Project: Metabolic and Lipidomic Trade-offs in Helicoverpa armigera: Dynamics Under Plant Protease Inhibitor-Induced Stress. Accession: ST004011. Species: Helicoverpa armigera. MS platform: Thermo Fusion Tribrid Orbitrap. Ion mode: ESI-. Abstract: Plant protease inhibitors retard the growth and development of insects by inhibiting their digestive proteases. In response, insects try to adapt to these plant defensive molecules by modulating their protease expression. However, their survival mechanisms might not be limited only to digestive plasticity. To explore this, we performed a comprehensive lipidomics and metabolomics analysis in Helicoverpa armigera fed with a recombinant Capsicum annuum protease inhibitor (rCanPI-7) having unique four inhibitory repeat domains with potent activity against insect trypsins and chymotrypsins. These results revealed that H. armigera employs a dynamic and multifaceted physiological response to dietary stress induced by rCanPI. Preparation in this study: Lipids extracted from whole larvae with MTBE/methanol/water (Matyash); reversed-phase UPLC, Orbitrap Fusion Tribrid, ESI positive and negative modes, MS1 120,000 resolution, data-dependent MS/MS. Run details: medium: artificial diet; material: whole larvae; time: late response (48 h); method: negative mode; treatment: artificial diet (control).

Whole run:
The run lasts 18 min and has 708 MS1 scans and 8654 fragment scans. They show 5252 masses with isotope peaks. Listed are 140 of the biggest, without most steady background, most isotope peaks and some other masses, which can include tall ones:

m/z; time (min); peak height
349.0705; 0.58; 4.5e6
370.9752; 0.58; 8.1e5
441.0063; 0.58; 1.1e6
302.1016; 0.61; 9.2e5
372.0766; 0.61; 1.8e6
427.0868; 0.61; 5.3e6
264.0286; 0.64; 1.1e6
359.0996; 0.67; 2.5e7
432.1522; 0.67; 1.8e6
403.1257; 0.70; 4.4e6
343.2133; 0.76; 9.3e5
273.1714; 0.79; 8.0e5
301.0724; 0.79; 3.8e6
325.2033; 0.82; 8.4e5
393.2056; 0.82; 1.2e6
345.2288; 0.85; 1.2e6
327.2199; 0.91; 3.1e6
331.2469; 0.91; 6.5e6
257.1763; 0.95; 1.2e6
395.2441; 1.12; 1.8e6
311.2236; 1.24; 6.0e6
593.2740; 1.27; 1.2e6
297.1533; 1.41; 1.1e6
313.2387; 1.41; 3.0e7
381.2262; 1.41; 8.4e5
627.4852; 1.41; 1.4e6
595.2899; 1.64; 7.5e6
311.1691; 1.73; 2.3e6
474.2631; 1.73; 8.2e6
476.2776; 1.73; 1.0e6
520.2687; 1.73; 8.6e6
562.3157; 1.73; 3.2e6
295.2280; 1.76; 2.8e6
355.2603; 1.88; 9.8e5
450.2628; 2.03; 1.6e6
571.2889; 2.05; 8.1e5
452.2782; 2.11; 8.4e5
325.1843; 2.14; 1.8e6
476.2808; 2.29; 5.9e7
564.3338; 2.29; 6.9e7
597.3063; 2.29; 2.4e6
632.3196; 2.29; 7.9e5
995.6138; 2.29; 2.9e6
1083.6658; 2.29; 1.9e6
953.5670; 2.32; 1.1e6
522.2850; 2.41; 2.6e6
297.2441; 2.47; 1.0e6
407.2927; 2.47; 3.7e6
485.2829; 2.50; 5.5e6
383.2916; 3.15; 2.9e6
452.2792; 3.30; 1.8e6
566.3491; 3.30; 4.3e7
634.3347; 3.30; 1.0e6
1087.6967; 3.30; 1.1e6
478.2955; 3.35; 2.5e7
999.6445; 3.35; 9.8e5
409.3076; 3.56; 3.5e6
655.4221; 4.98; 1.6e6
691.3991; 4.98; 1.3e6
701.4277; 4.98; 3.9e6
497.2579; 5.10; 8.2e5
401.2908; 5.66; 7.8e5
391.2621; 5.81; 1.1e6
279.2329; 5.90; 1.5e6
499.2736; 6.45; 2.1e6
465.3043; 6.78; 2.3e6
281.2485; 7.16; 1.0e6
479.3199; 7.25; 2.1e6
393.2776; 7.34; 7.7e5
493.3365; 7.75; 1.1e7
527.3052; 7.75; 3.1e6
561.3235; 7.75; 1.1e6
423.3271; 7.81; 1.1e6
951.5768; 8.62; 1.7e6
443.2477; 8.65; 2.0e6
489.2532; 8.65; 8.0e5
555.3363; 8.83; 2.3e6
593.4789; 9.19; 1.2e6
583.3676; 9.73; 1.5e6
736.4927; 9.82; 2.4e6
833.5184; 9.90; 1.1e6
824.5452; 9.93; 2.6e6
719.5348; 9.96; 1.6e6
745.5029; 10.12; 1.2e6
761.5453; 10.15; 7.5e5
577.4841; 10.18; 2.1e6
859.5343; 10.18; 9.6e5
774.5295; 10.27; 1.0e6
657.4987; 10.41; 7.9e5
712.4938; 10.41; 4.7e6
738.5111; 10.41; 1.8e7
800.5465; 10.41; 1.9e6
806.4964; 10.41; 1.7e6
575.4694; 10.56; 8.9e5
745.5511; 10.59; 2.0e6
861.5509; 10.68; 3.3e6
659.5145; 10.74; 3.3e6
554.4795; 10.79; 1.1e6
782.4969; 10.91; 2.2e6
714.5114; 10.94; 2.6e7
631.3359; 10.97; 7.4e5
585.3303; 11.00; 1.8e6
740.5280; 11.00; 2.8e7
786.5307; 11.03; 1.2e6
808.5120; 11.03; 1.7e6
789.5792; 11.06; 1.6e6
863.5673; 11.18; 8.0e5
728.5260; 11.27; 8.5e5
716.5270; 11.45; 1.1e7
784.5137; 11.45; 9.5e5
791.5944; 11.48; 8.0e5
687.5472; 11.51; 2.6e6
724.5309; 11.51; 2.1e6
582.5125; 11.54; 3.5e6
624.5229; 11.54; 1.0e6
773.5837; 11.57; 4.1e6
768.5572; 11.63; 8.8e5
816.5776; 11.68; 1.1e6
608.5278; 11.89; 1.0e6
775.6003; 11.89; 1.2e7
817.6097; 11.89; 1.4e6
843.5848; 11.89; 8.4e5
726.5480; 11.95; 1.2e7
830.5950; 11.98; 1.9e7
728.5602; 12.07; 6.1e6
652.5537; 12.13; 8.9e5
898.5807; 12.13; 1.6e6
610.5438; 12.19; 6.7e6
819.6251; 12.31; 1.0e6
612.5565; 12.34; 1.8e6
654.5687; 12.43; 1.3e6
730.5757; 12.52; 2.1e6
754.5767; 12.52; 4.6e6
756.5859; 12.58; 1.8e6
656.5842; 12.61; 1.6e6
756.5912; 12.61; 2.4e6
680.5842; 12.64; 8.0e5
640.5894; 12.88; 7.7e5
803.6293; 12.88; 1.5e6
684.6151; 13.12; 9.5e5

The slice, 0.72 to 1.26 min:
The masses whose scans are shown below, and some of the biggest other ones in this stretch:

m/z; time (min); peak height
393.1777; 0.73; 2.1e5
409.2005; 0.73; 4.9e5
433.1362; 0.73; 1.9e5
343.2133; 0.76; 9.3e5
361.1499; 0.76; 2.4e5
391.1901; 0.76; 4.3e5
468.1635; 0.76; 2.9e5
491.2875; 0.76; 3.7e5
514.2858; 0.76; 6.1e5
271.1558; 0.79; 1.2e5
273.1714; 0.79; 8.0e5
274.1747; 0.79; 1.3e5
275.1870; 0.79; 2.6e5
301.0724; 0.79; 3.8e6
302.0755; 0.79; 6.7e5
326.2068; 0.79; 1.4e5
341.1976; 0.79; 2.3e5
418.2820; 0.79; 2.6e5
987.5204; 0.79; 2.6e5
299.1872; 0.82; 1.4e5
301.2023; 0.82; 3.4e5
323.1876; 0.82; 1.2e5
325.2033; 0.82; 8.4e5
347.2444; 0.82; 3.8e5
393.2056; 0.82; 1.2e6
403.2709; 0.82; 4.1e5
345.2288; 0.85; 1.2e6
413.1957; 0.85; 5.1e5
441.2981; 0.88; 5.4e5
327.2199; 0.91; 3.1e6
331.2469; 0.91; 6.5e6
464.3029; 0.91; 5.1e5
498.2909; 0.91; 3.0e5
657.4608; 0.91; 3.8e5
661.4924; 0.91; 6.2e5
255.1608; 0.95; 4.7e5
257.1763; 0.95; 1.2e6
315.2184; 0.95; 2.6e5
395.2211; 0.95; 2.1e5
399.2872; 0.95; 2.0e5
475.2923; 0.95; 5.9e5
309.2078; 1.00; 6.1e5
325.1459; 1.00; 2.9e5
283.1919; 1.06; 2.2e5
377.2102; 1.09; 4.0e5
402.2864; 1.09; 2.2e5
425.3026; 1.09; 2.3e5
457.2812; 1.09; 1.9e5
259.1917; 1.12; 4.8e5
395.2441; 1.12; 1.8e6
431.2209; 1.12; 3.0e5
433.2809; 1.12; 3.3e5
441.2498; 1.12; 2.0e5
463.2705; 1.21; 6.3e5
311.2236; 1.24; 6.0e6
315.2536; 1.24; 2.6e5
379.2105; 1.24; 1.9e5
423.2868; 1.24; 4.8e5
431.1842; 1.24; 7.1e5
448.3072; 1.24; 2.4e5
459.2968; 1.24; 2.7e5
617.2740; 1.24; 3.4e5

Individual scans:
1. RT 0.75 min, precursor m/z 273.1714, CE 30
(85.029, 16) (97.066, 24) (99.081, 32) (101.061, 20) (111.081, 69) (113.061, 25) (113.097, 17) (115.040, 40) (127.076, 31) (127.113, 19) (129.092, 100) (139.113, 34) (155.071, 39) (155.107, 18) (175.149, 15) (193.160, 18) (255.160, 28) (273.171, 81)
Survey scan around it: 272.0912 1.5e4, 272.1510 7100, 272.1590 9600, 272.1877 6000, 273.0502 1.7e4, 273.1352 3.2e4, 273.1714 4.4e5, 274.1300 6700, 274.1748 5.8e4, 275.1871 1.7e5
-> Ion formula C14H25O5-; adduct and structure open.
Assigned peaks: m/z 273.171 precursor; m/z 255.160 C14H23O4- (loss of H2O); m/z 193.160 C13H21O- (loss of CH4O4); m/z 175.149 C13H19-; m/z 155.107 C9H15O2- (loss of C5H10O3); m/z 155.071 C8H11O3- (loss of C6H14O2); m/z 139.113 C9H15O- (loss of C5H10O4); m/z 129.092 C7H13O2- (loss of C7H12O3); m/z 127.113 C8H15O- (loss of C6H10O4); m/z 127.076 C7H11O2- (loss of C7H14O3); m/z 115.040 C5H7O3- (loss of C9H18O2); m/z 113.097 C7H13O- (loss of C7H12O4); m/z 113.061 C6H9O2- (loss of C8H16O3); m/z 111.081 C7H11O- (loss of C7H14O4); m/z 101.061 C5H9O2- (loss of C9H16O3); m/z 99.081 C6H11O- (loss of C8H14O4); m/z 97.066 C6H9O- (loss of C8H16O4); m/z 85.029 C4H5O2- (loss of C10H20O3)

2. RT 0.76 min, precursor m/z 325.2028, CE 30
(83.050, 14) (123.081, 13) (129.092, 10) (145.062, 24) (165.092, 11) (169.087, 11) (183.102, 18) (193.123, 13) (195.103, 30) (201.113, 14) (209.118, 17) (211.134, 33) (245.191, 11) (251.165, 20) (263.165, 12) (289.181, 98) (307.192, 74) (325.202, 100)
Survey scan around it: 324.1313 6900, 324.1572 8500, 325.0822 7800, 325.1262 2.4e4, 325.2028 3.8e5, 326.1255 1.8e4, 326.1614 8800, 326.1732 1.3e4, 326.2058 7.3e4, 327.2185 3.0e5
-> Ion formula C18H29O5-; adduct and structure open.
Assigned peaks: m/z 325.202 precursor; m/z 307.192 C18H27O4- (loss of H2O); m/z 289.181 C18H25O3- (loss of 2 H2O); m/z 263.165 C16H23O3- (loss of C2H6O2); m/z 251.165 C15H23O3- (loss of C3H6O2); m/z 245.191 C17H25O- (loss of CH4O4); m/z 211.134 C12H19O3- (loss of C6H10O2); m/z 209.118 C12H17O3- (loss of C6H12O2); m/z 201.113 C10H17O4- (loss of C8H12O); m/z 195.103 C11H15O3- (loss of C7H14O2); m/z 193.123 C12H17O2- (loss of C6H12O3); m/z 183.102 C10H15O3- (loss of C8H14O2); m/z 169.087 C9H13O3- (loss of C9H16O2); m/z 165.092 C10H13O2- (loss of C8H16O3); m/z 129.092 C7H13O2- (loss of C11H16O3); m/z 123.081 C8H11O-; m/z 83.050 C5H7O-

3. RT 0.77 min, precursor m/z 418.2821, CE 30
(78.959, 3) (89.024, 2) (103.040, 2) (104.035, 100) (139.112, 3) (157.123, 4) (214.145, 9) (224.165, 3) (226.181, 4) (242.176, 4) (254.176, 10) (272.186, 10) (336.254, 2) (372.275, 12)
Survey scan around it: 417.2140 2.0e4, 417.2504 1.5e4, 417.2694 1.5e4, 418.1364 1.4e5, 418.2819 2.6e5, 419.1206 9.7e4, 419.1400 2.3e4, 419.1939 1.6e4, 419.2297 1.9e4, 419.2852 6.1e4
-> Ion formula C21H40NO7-; adduct and structure open.
Assigned peaks: m/z 372.275 C20H38NO5- (loss of CH2O2); m/z 272.186 C14H26NO4- (loss of C7H14O3); m/z 254.176 C14H24NO3- (loss of C7H16O4); m/z 226.181 C13H24NO2- (loss of C8H16O5); m/z 214.145 C11H20NO3-; m/z 104.035 C3H6NO3-

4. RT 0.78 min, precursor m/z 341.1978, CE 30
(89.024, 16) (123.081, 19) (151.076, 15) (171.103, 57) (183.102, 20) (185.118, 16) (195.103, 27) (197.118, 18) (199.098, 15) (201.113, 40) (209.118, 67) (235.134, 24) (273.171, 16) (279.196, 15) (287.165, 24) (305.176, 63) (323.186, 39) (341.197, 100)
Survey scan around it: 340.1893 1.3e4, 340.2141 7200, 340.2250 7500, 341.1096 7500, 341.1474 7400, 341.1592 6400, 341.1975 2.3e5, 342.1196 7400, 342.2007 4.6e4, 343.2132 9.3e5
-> C18H29O6-; most likely C18H30O6 as [M-H]-. No structure assigned.
Assigned peaks: m/z 341.197 precursor; m/z 323.186 C18H27O5- (loss of H2O); m/z 305.176 C18H25O4- (loss of 2 H2O); m/z 287.165 C18H23O3- (loss of 3 H2O); m/z 279.196 C17H27O3- (loss of CH2O3); m/z 273.171 C14H25O5- (loss of C4H4O); m/z 235.134 C14H19O3- (loss of C4H10O3); m/z 209.118 C12H17O3- (loss of C6H12O3); m/z 201.113 C10H17O4- (loss of C8H12O2); m/z 199.098 C10H15O4- (loss of C8H14O2); m/z 197.118 C11H17O3- (loss of C7H12O3); m/z 195.103 C11H15O3- (loss of C7H14O3); m/z 185.118 C10H17O3- (loss of C8H12O3); m/z 183.102 C10H15O3- (loss of C8H14O3); m/z 171.103 C9H15O3- (loss of C9H14O3); m/z 151.076 C9H11O2- (loss of C9H18O4); m/z 123.081 C8H11O-; m/z 89.024 C3H5O3-

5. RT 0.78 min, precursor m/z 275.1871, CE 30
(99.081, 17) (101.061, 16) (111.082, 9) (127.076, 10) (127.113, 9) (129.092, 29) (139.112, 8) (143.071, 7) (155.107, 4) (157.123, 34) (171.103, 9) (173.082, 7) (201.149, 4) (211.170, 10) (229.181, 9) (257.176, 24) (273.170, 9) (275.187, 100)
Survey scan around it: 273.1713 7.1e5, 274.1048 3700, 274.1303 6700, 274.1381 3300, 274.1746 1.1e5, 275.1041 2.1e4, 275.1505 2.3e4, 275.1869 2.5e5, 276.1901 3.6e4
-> Ion formula C14H27O5-; adduct and structure open.
Assigned peaks: m/z 275.187 precursor; m/z 257.176 C14H25O4- (loss of H2O); m/z 229.181 C13H25O3- (loss of CH2O2); m/z 211.170 C13H23O2- (loss of CH2O2 + H2O); m/z 201.149 C11H21O3- (loss of C3H6O2); m/z 173.082 C8H13O4- (loss of C6H14O); m/z 171.103 C9H15O3- (loss of C5H12O2); m/z 157.123 C9H17O2- (loss of C5H10O3); m/z 155.107 C9H15O2- (loss of C5H12O3); m/z 143.071 C7H11O3- (loss of C7H16O2); m/z 139.112 C9H15O- (loss of C5H12O4); m/z 129.092 C7H13O2- (loss of C7H14O3); m/z 127.113 C8H15O- (loss of C6H12O4); m/z 127.076 C7H11O2- (loss of C7H16O3); m/z 111.082 C7H11O- (loss of C7H16O4); m/z 101.061 C5H9O2- (loss of C9H18O3); m/z 99.081 C6H11O- (loss of C8H16O4)

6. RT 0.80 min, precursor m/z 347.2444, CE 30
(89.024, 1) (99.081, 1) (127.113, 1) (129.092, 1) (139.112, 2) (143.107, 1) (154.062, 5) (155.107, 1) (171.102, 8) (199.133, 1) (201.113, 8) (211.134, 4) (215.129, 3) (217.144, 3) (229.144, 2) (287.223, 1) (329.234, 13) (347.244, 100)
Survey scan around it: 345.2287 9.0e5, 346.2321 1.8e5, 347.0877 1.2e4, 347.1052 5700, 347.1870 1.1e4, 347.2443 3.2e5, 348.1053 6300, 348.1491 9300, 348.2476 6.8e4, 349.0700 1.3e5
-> C18H35O6-; most likely C18H36O6 as [M-H]-. No structure assigned. Class: Fatty Acyls.
Chance of each structure for C18H36O6 [M-H]-: 9,10,12,13-Tetrahydroxyoctadecanoic acid, CCCCCC(O)C(O)CC(O)C(O)CCCCCCCC(=O)O, p=0.49; 9,10,11,12-tetrahydroxyoctadecanoic acid, CCCCCCC(O)C(O)C(O)C(O)CCCCCCCC(=O)O, p=0.06; other, p=0.45
Assigned peaks: m/z 347.244 precursor; m/z 329.234 C18H33O5- (loss of H2O); m/z 287.223 C16H31O4- (loss of C2H4O2); m/z 229.144 C12H21O4- (loss of C6H14O2); m/z 217.144 C11H21O4- (loss of C7H14O2); m/z 215.129 C11H19O4- (loss of C7H16O2); m/z 201.113 C10H17O4- (loss of C8H18O2); m/z 199.133 C11H19O3- (loss of C7H16O3); m/z 171.102 C9H15O3- (loss of C9H20O3); m/z 155.107 C9H15O2- (loss of C9H20O4); m/z 143.107 C8H15O2-; m/z 139.112 C9H15O-; m/z 129.092 C7H13O2-; m/z 127.113 C8H15O-; m/z 99.081 C6H11O-; m/z 89.024 C3H5O3-

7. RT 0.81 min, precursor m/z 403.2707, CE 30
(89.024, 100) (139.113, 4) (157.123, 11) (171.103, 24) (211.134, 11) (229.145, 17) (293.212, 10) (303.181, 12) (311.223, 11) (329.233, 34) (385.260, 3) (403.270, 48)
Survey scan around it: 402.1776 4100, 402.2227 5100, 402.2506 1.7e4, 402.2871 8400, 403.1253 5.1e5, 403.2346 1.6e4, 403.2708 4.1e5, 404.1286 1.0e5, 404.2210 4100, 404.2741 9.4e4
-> Ion formula C21H39O7-; adduct and structure open. Class: Fatty Acyls.
Assigned peaks: m/z 403.270 precursor; m/z 329.233 C18H33O5- (loss of C3H6O2); m/z 311.223 C18H31O4- (loss of C3H8O3); m/z 303.181 C15H27O6- (loss of C6H12O); m/z 293.212 C18H29O3-; m/z 229.145 C12H21O4- (loss of C9H18O3); m/z 211.134 C12H19O3- (loss of C9H20O4); m/z 171.103 C9H15O3-; m/z 157.123 C9H17O2-; m/z 139.113 C9H15O-; m/z 89.024 C3H5O3-

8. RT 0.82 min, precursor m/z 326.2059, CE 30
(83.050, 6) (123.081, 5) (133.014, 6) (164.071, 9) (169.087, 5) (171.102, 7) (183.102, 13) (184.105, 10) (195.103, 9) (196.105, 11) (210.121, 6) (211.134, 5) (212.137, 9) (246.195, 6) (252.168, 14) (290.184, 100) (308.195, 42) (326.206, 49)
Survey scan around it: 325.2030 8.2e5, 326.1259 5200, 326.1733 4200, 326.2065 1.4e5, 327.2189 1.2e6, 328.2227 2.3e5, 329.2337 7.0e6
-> Ion formula C18H29O5-; adduct and structure open. What was isolated is the M+1 isotope of that ion.

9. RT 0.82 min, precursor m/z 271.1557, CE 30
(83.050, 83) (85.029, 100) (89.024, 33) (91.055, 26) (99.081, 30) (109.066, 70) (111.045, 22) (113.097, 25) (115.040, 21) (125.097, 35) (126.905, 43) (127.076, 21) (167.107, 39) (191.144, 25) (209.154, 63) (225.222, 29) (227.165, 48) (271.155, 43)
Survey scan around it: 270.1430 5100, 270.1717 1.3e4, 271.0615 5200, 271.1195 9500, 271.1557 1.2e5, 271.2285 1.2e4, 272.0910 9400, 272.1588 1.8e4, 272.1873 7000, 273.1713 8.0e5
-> C14H23O5-; most likely C14H24O5 as [M-H]-. No structure assigned.
Assigned peaks: m/z 271.155 precursor; m/z 227.165 C13H23O3- (loss of CO2); m/z 209.154 C13H21O2- (loss of CH2O3); m/z 191.144 C13H19O- (loss of CH4O4); m/z 167.107 C10H15O2- (loss of C4H8O3); m/z 127.076 C7H11O2- (loss of C7H12O3); m/z 125.097 C8H13O- (loss of C6H10O4); m/z 115.040 C5H7O3- (loss of C9H16O2); m/z 113.097 C7H13O- (loss of C7H10O4); m/z 111.045 C6H7O2- (loss of C8H16O3); m/z 109.066 C7H9O- (loss of C7H14O4); m/z 99.081 C6H11O- (loss of C8H12O4); m/z 91.055 C7H7- (loss of C7H16O5); m/z 89.024 C3H5O3- (loss of C11H18O2); m/z 85.029 C4H5O2- (loss of C10H18O3); m/z 83.050 C5H7O- (loss of C9H16O4)

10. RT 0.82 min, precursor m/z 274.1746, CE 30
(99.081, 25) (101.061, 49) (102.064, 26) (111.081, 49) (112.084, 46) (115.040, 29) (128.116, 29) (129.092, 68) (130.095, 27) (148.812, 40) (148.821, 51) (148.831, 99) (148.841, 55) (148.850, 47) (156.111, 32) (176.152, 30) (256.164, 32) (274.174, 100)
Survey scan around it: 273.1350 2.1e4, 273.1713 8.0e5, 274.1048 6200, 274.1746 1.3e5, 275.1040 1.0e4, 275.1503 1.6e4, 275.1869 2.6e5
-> Best ion formula, uncertain: C14H25O5-. What was isolated is the M+1 isotope of that ion.

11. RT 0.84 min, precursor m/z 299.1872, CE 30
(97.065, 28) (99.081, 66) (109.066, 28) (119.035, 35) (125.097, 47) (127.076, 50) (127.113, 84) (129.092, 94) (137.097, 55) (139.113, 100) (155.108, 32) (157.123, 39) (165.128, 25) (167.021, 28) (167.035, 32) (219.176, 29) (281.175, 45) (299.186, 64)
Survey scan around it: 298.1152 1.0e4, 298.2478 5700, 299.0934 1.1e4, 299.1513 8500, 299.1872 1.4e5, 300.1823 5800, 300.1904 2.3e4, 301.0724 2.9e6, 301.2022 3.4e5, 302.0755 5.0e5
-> C16H27O5-; most likely C16H28O5 as [M-H]-. No structure assigned. Class: Fatty Acyls.
Assigned peaks: m/z 299.186 precursor; m/z 281.175 C16H25O4- (loss of H2O); m/z 219.176 C15H23O- (loss of CH4O4); m/z 165.128 C11H17O- (loss of C5H10O4); m/z 157.123 C9H17O2- (loss of C7H10O3); m/z 155.108 C9H15O2- (loss of C7H12O3); m/z 139.113 C9H15O- (loss of C7H12O4); m/z 137.097 C9H13O- (loss of C7H14O4); m/z 129.092 C7H13O2- (loss of C9H14O3); m/z 127.113 C8H15O- (loss of C8H12O4); m/z 127.076 C7H11O2- (loss of C9H16O3); m/z 125.097 C8H13O- (loss of C8H14O4); m/z 119.035 C4H7O4- (loss of C12H20O); m/z 109.066 C7H9O- (loss of C9H18O4); m/z 99.081 C6H11O-; m/z 97.065 C6H9O-

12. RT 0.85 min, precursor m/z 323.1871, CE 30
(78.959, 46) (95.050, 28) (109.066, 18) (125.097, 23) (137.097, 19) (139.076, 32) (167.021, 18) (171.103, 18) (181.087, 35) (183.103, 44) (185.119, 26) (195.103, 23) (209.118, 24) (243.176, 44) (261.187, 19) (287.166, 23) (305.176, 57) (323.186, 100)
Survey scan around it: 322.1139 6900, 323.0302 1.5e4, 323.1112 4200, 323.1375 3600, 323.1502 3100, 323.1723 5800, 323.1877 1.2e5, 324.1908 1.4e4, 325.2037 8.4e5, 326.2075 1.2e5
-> Elutes with scan 4, and together they fit one molecule, C18H30O6, as [M-H]- there and [M-H-H2O]- here. The ion is then C18H27O5-.
Assigned peaks: m/z 323.186 precursor; m/z 305.176 C18H25O4- (loss of H2O); m/z 287.166 C18H23O3- (loss of 2 H2O); m/z 261.187 C17H25O2- (loss of CH2O3); m/z 243.176 C17H23O- (loss of CH4O4); m/z 209.118 C12H17O3- (loss of C6H10O2); m/z 195.103 C11H15O3- (loss of C7H12O2); m/z 185.119 C10H17O3- (loss of C8H10O2); m/z 183.103 C10H15O3- (loss of C8H12O2); m/z 181.087 C10H13O3- (loss of C8H14O2); m/z 171.103 C9H15O3- (loss of C9H12O2); m/z 139.076 C8H11O2- (loss of C10H16O3); m/z 137.097 C9H13O- (loss of C9H14O4); m/z 125.097 C8H13O- (loss of C10H14O4); m/z 109.066 C7H9O-; m/z 95.050 C6H7O-

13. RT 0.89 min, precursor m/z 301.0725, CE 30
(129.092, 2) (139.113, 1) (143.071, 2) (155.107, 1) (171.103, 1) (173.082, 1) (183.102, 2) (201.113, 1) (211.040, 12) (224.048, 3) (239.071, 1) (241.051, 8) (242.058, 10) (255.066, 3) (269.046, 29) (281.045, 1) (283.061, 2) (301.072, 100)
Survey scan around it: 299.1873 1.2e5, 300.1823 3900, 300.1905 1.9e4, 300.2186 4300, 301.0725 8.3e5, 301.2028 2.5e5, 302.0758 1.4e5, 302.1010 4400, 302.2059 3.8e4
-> Ion formula C16H13O6-; adduct and structure open.
Assigned peaks: m/z 301.072 precursor; m/z 283.061 C16H11O5- (loss of H2O); m/z 269.046 C15H9O5- (loss of CH4O); m/z 255.066 C15H11O4- (loss of CH2O2); m/z 242.058 C14H10O4-•; m/z 241.051 C14H9O4- (loss of C2H4O2); m/z 224.048 C14H8O3-•; m/z 211.040 C13H7O3- (loss of C3H6O3)

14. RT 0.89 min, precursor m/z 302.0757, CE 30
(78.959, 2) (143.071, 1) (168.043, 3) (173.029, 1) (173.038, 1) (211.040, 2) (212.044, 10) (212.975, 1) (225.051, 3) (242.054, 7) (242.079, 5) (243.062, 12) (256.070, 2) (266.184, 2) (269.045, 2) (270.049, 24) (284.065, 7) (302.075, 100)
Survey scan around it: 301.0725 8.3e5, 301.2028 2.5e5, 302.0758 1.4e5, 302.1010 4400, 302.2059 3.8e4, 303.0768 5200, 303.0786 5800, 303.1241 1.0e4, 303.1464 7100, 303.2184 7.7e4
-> Best ion formula, uncertain: C16H13O6-. What was isolated is the M+1 isotope of that ion.

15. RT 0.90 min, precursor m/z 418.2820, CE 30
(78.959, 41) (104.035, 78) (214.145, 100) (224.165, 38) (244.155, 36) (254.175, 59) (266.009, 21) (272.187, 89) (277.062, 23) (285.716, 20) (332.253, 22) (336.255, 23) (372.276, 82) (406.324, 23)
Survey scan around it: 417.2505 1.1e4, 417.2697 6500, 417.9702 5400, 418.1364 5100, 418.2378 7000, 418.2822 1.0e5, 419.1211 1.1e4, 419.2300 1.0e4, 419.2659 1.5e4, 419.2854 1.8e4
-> Best ion formula, uncertain: C21H40NO7-.
Assigned peaks: m/z 372.276 C20H38NO5- (loss of CH2O2); m/z 336.255 C20H34NO3-; m/z 272.187 C14H26NO4- (loss of C7H14O3); m/z 254.175 C14H24NO3- (loss of C7H16O4); m/z 244.155 C12H22NO4- (loss of C9H18O3); m/z 224.165 C13H22NO2- (loss of C8H18O5); m/z 214.145 C11H20NO3-; m/z 104.035 C3H6NO3-

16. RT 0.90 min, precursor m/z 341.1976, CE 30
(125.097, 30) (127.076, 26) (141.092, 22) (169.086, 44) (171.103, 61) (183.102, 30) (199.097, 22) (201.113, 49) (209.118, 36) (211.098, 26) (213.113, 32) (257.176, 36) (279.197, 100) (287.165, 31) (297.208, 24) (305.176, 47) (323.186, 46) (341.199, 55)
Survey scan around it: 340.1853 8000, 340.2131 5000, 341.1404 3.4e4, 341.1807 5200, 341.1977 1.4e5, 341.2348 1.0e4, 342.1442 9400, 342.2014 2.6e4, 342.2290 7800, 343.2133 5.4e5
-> C18H29O6-; most likely C18H30O6 as [M-H]-. No structure assigned.
Assigned peaks: m/z 341.199 precursor; m/z 323.186 C18H27O5- (loss of H2O); m/z 305.176 C18H25O4- (loss of 2 H2O); m/z 297.208 C17H29O4- (loss of CO2); m/z 287.165 C18H23O3- (loss of 3 H2O); m/z 279.197 C17H27O3- (loss of CH2O3); m/z 257.176 C14H25O4- (loss of C4H4O2); m/z 213.113 C11H17O4- (loss of C7H12O2); m/z 211.098 C11H15O4- (loss of C7H14O2); m/z 209.118 C12H17O3- (loss of C6H12O3); m/z 201.113 C10H17O4- (loss of C8H12O2); m/z 199.097 C10H15O4- (loss of C8H14O2); m/z 183.102 C10H15O3- (loss of C8H14O3); m/z 171.103 C9H15O3- (loss of C9H14O3); m/z 169.086 C9H13O3- (loss of C9H16O3); m/z 141.092 C8H13O2-; m/z 127.076 C7H11O2-; m/z 125.097 C8H13O-

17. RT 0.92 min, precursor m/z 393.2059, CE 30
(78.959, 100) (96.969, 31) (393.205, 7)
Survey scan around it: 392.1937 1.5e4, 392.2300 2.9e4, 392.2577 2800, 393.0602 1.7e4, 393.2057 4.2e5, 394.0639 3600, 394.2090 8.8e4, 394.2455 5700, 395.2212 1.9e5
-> C18H34O7P-; most likely C18H35O7P as [M-H]-. No structure assigned.
Assigned peaks: m/z 393.205 precursor; m/z 96.969 H2O4P-; m/z 78.959 O3P-

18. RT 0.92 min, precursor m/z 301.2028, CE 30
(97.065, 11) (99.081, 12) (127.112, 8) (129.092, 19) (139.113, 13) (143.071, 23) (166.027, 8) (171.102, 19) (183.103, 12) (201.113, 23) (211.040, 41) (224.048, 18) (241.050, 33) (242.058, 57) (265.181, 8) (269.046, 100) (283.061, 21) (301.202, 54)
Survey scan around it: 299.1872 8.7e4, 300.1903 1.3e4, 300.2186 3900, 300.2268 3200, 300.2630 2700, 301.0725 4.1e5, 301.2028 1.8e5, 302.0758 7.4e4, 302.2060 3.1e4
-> Best ion formula, uncertain: C16H29O5-. This scan alone may not settle the call. The spectrum may be mixed.

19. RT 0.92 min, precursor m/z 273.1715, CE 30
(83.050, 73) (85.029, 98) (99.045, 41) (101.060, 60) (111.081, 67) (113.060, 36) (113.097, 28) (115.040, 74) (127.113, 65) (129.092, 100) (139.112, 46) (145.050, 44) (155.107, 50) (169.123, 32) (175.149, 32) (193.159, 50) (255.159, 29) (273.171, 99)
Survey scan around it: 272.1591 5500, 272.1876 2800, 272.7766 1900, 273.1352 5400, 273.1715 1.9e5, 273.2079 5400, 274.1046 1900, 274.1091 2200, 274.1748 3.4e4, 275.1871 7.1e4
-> C14H25O5-; most likely C14H26O5 as [M-H]-. No structure assigned. Class: Fatty Acyls.
Assigned peaks: m/z 273.171 precursor; m/z 255.159 C14H23O4- (loss of H2O); m/z 193.159 C13H21O- (loss of CH4O4); m/z 175.149 C13H19-; m/z 169.123 C10H17O2- (loss of C4H8O3); m/z 155.107 C9H15O2- (loss of C5H10O3); m/z 145.050 C6H9O4- (loss of C8H16O); m/z 139.112 C9H15O- (loss of C5H10O4); m/z 129.092 C7H13O2- (loss of C7H12O3); m/z 127.113 C8H15O- (loss of C6H10O4); m/z 115.040 C5H7O3- (loss of C9H18O2); m/z 113.097 C7H13O- (loss of C7H12O4); m/z 113.060 C6H9O2- (loss of C8H16O3); m/z 111.081 C7H11O- (loss of C7H14O4); m/z 101.060 C5H9O2- (loss of C9H16O3); m/z 99.045 C5H7O2- (loss of C9H18O3); m/z 85.029 C4H5O2- (loss of C10H20O3); m/z 83.050 C5H7O- (loss of C9H18O4)

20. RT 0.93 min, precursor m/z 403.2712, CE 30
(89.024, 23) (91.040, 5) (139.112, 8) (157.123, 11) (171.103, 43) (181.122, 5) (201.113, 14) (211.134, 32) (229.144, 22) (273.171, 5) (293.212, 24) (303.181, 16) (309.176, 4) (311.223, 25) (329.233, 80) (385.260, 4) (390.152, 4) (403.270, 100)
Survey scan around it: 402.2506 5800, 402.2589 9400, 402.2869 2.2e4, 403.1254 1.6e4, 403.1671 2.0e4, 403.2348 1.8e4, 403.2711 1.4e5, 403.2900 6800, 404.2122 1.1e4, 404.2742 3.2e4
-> Ion formula C21H39O7-; adduct and structure open. Class: Fatty Acyls.
Assigned peaks: m/z 403.270 precursor; m/z 385.260 C21H37O6- (loss of H2O); m/z 329.233 C18H33O5- (loss of C3H6O2); m/z 311.223 C18H31O4- (loss of C3H8O3); m/z 303.181 C15H27O6- (loss of C6H12O); m/z 293.212 C18H29O3-; m/z 273.171 C14H25O5- (loss of C7H14O2); m/z 229.144 C12H21O4- (loss of C9H18O3); m/z 211.134 C12H19O3- (loss of C9H20O4); m/z 201.113 C10H17O4-; m/z 181.122 C11H17O2-; m/z 171.103 C9H15O3-; m/z 157.123 C9H17O2-; m/z 139.112 C9H15O-; m/z 91.040 C3H7O3-; m/z 89.024 C3H5O3-

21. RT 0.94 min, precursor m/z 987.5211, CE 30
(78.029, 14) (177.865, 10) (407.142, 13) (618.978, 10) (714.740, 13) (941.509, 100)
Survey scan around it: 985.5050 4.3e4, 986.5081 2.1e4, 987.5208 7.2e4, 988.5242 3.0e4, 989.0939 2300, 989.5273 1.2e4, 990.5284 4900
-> Best ion formula, uncertain: C49H79O20-.
Assigned peaks: m/z 941.509 C48H77O18- (loss of CH2O2)

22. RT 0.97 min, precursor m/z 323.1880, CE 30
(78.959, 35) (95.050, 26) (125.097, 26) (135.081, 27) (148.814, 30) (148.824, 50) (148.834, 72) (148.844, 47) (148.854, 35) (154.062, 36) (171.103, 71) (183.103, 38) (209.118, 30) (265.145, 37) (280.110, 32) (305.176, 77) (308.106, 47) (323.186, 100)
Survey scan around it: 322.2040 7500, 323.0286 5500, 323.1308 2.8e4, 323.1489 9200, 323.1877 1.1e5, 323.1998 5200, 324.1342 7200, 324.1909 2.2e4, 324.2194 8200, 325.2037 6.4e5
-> Elutes with scan 4, and the two masses fit one molecule, C18H30O6, as [M-H]- there and [M-H-H2O]- here. So this ion is probably C18H27O5-.
Assigned peaks: m/z 323.186 precursor; m/z 305.176 C18H25O4- (loss of H2O); m/z 265.145 C15H21O4- (loss of C3H6O); m/z 209.118 C12H17O3- (loss of C6H10O2); m/z 183.103 C10H15O3- (loss of C8H12O2); m/z 171.103 C9H15O3- (loss of C9H12O2); m/z 135.081 C9H11O- (loss of C9H16O4); m/z 125.097 C8H13O- (loss of C10H14O4); m/z 95.050 C6H7O-

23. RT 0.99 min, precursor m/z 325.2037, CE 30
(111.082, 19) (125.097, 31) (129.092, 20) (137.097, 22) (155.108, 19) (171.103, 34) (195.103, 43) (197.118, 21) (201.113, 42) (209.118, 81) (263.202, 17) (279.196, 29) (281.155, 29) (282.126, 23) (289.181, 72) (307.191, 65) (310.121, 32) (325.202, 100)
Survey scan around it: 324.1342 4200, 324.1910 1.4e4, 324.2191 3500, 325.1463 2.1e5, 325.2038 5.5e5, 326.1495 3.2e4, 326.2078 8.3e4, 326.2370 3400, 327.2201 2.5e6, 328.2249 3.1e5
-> Ion formula C18H29O5-; adduct and structure open.
Assigned peaks: m/z 325.202 precursor; m/z 307.191 C18H27O4- (loss of H2O); m/z 289.181 C18H25O3- (loss of 2 H2O); m/z 279.196 C17H27O3- (loss of CH2O2); m/z 263.202 C17H27O2- (loss of CH2O3); m/z 209.118 C12H17O3- (loss of C6H12O2); m/z 201.113 C10H17O4- (loss of C8H12O); m/z 197.118 C11H17O3- (loss of C7H12O2); m/z 195.103 C11H15O3- (loss of C7H14O2); m/z 171.103 C9H15O3- (loss of C9H14O2); m/z 155.108 C9H15O2- (loss of C9H14O3); m/z 137.097 C9H13O- (loss of C9H16O4); m/z 129.092 C7H13O2- (loss of C11H16O3); m/z 125.097 C8H13O-; m/z 111.082 C7H11O-

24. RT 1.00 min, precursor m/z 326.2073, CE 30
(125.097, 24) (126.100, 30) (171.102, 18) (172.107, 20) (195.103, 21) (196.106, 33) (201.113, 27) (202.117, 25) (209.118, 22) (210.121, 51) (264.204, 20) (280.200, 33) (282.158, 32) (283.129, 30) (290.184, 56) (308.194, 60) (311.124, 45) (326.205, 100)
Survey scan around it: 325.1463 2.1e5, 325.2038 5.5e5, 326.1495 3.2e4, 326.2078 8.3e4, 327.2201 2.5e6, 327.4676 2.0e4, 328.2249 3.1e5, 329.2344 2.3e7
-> Unassigned.

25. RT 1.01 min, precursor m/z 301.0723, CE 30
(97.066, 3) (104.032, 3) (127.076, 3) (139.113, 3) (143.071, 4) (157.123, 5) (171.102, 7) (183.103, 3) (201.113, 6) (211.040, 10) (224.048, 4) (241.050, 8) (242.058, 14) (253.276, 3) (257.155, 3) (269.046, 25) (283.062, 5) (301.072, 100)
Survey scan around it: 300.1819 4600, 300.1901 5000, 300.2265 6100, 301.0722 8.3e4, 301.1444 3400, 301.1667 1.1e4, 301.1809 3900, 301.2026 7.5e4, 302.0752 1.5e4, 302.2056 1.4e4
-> Ion formula C16H13O6-; adduct and structure open.
Assigned peaks: m/z 301.072 precursor; m/z 283.062 C16H11O5- (loss of H2O); m/z 269.046 C15H9O5- (loss of CH4O); m/z 242.058 C14H10O4-•; m/z 241.050 C14H9O4- (loss of C2H4O2); m/z 224.048 C14H8O3-•; m/z 211.040 C13H7O3- (loss of C3H6O3)

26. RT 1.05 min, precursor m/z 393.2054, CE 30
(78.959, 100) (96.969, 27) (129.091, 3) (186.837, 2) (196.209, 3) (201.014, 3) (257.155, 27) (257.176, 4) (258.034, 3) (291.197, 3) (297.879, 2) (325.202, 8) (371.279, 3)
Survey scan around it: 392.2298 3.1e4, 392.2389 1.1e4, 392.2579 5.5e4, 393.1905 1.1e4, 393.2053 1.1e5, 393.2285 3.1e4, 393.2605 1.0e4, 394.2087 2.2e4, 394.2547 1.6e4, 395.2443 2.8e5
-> Ion formula C18H34O7P-; adduct and structure open.
Assigned peaks: m/z 257.155 C17H21O2-; m/z 96.969 H2O4P-; m/z 78.959 O3P-

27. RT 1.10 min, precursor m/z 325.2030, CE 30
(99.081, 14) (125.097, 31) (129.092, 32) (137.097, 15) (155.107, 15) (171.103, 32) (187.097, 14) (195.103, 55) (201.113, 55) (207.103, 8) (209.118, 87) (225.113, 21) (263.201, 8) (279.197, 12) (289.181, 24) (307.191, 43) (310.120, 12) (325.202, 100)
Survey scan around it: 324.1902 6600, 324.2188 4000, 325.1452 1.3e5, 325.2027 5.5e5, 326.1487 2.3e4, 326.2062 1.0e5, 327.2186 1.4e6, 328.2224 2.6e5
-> Ion formula C18H29O5-; adduct and structure open.
Assigned peaks: m/z 325.202 precursor; m/z 307.191 C18H27O4- (loss of H2O); m/z 289.181 C18H25O3- (loss of 2 H2O); m/z 279.197 C17H27O3- (loss of CH2O2); m/z 263.201 C17H27O2- (loss of CH2O3); m/z 225.113 C12H17O4- (loss of C6H12O); m/z 209.118 C12H17O3- (loss of C6H12O2); m/z 207.103 C12H15O3- (loss of C6H14O2); m/z 201.113 C10H17O4- (loss of C8H12O); m/z 195.103 C11H15O3- (loss of C7H14O2); m/z 187.097 C9H15O4- (loss of C9H14O); m/z 171.103 C9H15O3- (loss of C9H14O2); m/z 155.107 C9H15O2- (loss of C9H14O3); m/z 137.097 C9H13O- (loss of C9H16O4); m/z 129.092 C7H13O2- (loss of C11H16O3); m/z 125.097 C8H13O-; m/z 99.081 C6H11O-

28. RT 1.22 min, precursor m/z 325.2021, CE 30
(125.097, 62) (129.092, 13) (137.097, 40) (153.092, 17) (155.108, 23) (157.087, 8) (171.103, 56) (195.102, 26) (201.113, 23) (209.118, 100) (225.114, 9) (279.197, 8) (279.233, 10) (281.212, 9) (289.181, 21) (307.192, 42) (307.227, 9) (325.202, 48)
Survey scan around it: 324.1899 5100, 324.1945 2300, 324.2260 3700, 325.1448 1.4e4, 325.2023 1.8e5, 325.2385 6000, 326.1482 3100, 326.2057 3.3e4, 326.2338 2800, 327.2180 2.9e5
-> Ion formula C18H29O5-; adduct and structure open.
Assigned peaks: m/z 325.202 precursor; m/z 307.192 C18H27O4- (loss of H2O); m/z 289.181 C18H25O3- (loss of 2 H2O); m/z 281.212 C17H29O3- (loss of CO2); m/z 279.197 C17H27O3- (loss of CH2O2); m/z 225.114 C12H17O4- (loss of C6H12O); m/z 209.118 C12H17O3- (loss of C6H12O2); m/z 201.113 C10H17O4- (loss of C8H12O); m/z 195.102 C11H15O3- (loss of C7H14O2); m/z 171.103 C9H15O3- (loss of C9H14O2); m/z 157.087 C8H13O3- (loss of C10H16O2); m/z 155.108 C9H15O2- (loss of C9H14O3); m/z 153.092 C9H13O2- (loss of C9H16O3); m/z 137.097 C9H13O- (loss of C9H16O4); m/z 129.092 C7H13O2- (loss of C11H16O3); m/z 125.097 C8H13O-

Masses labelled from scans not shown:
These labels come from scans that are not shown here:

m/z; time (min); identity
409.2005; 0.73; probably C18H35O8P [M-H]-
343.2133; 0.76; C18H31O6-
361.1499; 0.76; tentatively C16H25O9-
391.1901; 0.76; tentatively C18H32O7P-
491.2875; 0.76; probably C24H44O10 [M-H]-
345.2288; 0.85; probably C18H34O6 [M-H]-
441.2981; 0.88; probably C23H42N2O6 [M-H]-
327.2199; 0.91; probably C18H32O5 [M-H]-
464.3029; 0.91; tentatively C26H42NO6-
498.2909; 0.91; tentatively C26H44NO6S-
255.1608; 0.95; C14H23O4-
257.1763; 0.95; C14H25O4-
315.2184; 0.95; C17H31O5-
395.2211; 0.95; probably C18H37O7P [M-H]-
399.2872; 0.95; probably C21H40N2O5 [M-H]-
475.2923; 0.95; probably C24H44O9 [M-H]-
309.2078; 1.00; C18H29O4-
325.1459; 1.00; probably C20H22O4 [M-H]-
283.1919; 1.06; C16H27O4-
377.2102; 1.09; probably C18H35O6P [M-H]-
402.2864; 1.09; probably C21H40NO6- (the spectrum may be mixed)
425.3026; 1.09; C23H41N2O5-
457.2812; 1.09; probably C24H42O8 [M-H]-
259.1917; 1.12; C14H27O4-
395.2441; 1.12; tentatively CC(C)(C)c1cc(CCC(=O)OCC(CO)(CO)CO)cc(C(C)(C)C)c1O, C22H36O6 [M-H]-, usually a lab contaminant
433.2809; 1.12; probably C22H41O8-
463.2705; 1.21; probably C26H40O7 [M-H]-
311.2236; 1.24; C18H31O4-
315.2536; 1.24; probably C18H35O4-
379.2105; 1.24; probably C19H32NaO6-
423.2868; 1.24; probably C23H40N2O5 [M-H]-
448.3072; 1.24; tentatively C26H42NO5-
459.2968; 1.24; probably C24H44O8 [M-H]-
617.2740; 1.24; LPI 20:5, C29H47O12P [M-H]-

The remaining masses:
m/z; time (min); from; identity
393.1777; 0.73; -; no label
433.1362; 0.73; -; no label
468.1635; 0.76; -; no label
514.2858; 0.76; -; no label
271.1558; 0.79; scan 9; probably C14H24O5 [M-H]-
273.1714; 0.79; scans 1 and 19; probably C14H26O5 [M-H]-
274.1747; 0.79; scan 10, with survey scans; probably an isotope peak of 273.1714
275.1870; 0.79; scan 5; C14H27O5-
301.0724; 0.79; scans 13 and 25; C16H13O6-
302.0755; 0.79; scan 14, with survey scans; probably an isotope peak of 301.0724
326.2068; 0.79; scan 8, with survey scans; probably an isotope peak of 325.2033
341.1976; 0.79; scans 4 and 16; probably C18H30O6 [M-H]-
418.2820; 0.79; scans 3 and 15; C21H40NO7-
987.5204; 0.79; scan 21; tentatively C49H79O20-
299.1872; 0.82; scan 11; probably C16H28O5 [M-H]-
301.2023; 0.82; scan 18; tentatively C16H29O5- (the spectrum may be mixed)
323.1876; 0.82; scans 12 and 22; C18H27O5-
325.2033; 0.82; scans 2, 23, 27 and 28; C18H29O5-
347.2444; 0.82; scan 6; probably C18H36O6 [M-H]-
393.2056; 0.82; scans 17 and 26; probably C18H35O7P [M-H]-
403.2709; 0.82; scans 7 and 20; C21H39O7-
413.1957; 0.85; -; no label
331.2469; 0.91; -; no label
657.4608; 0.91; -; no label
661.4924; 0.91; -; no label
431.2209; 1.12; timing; probably [M+Cl]- of the molecule that gives 395.2441 (C22H36O6), usually a lab contaminant
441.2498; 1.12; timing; probably [M+HCOO]- of the molecule that gives 395.2441 (C22H36O6), usually a lab contaminant
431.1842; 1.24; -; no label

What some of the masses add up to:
- At 1.12 min, 3 masses probably come from one molecule, tentatively CC(C)(C)c1cc(CCC(=O)OCC(CO)(CO)CO)cc(C(C)(C)C)c1O (C22H36O6), usually a lab contaminant: 395.2441 [M-H]-, 441.2498 [M+HCOO]- and 431.2209 [M+Cl]-.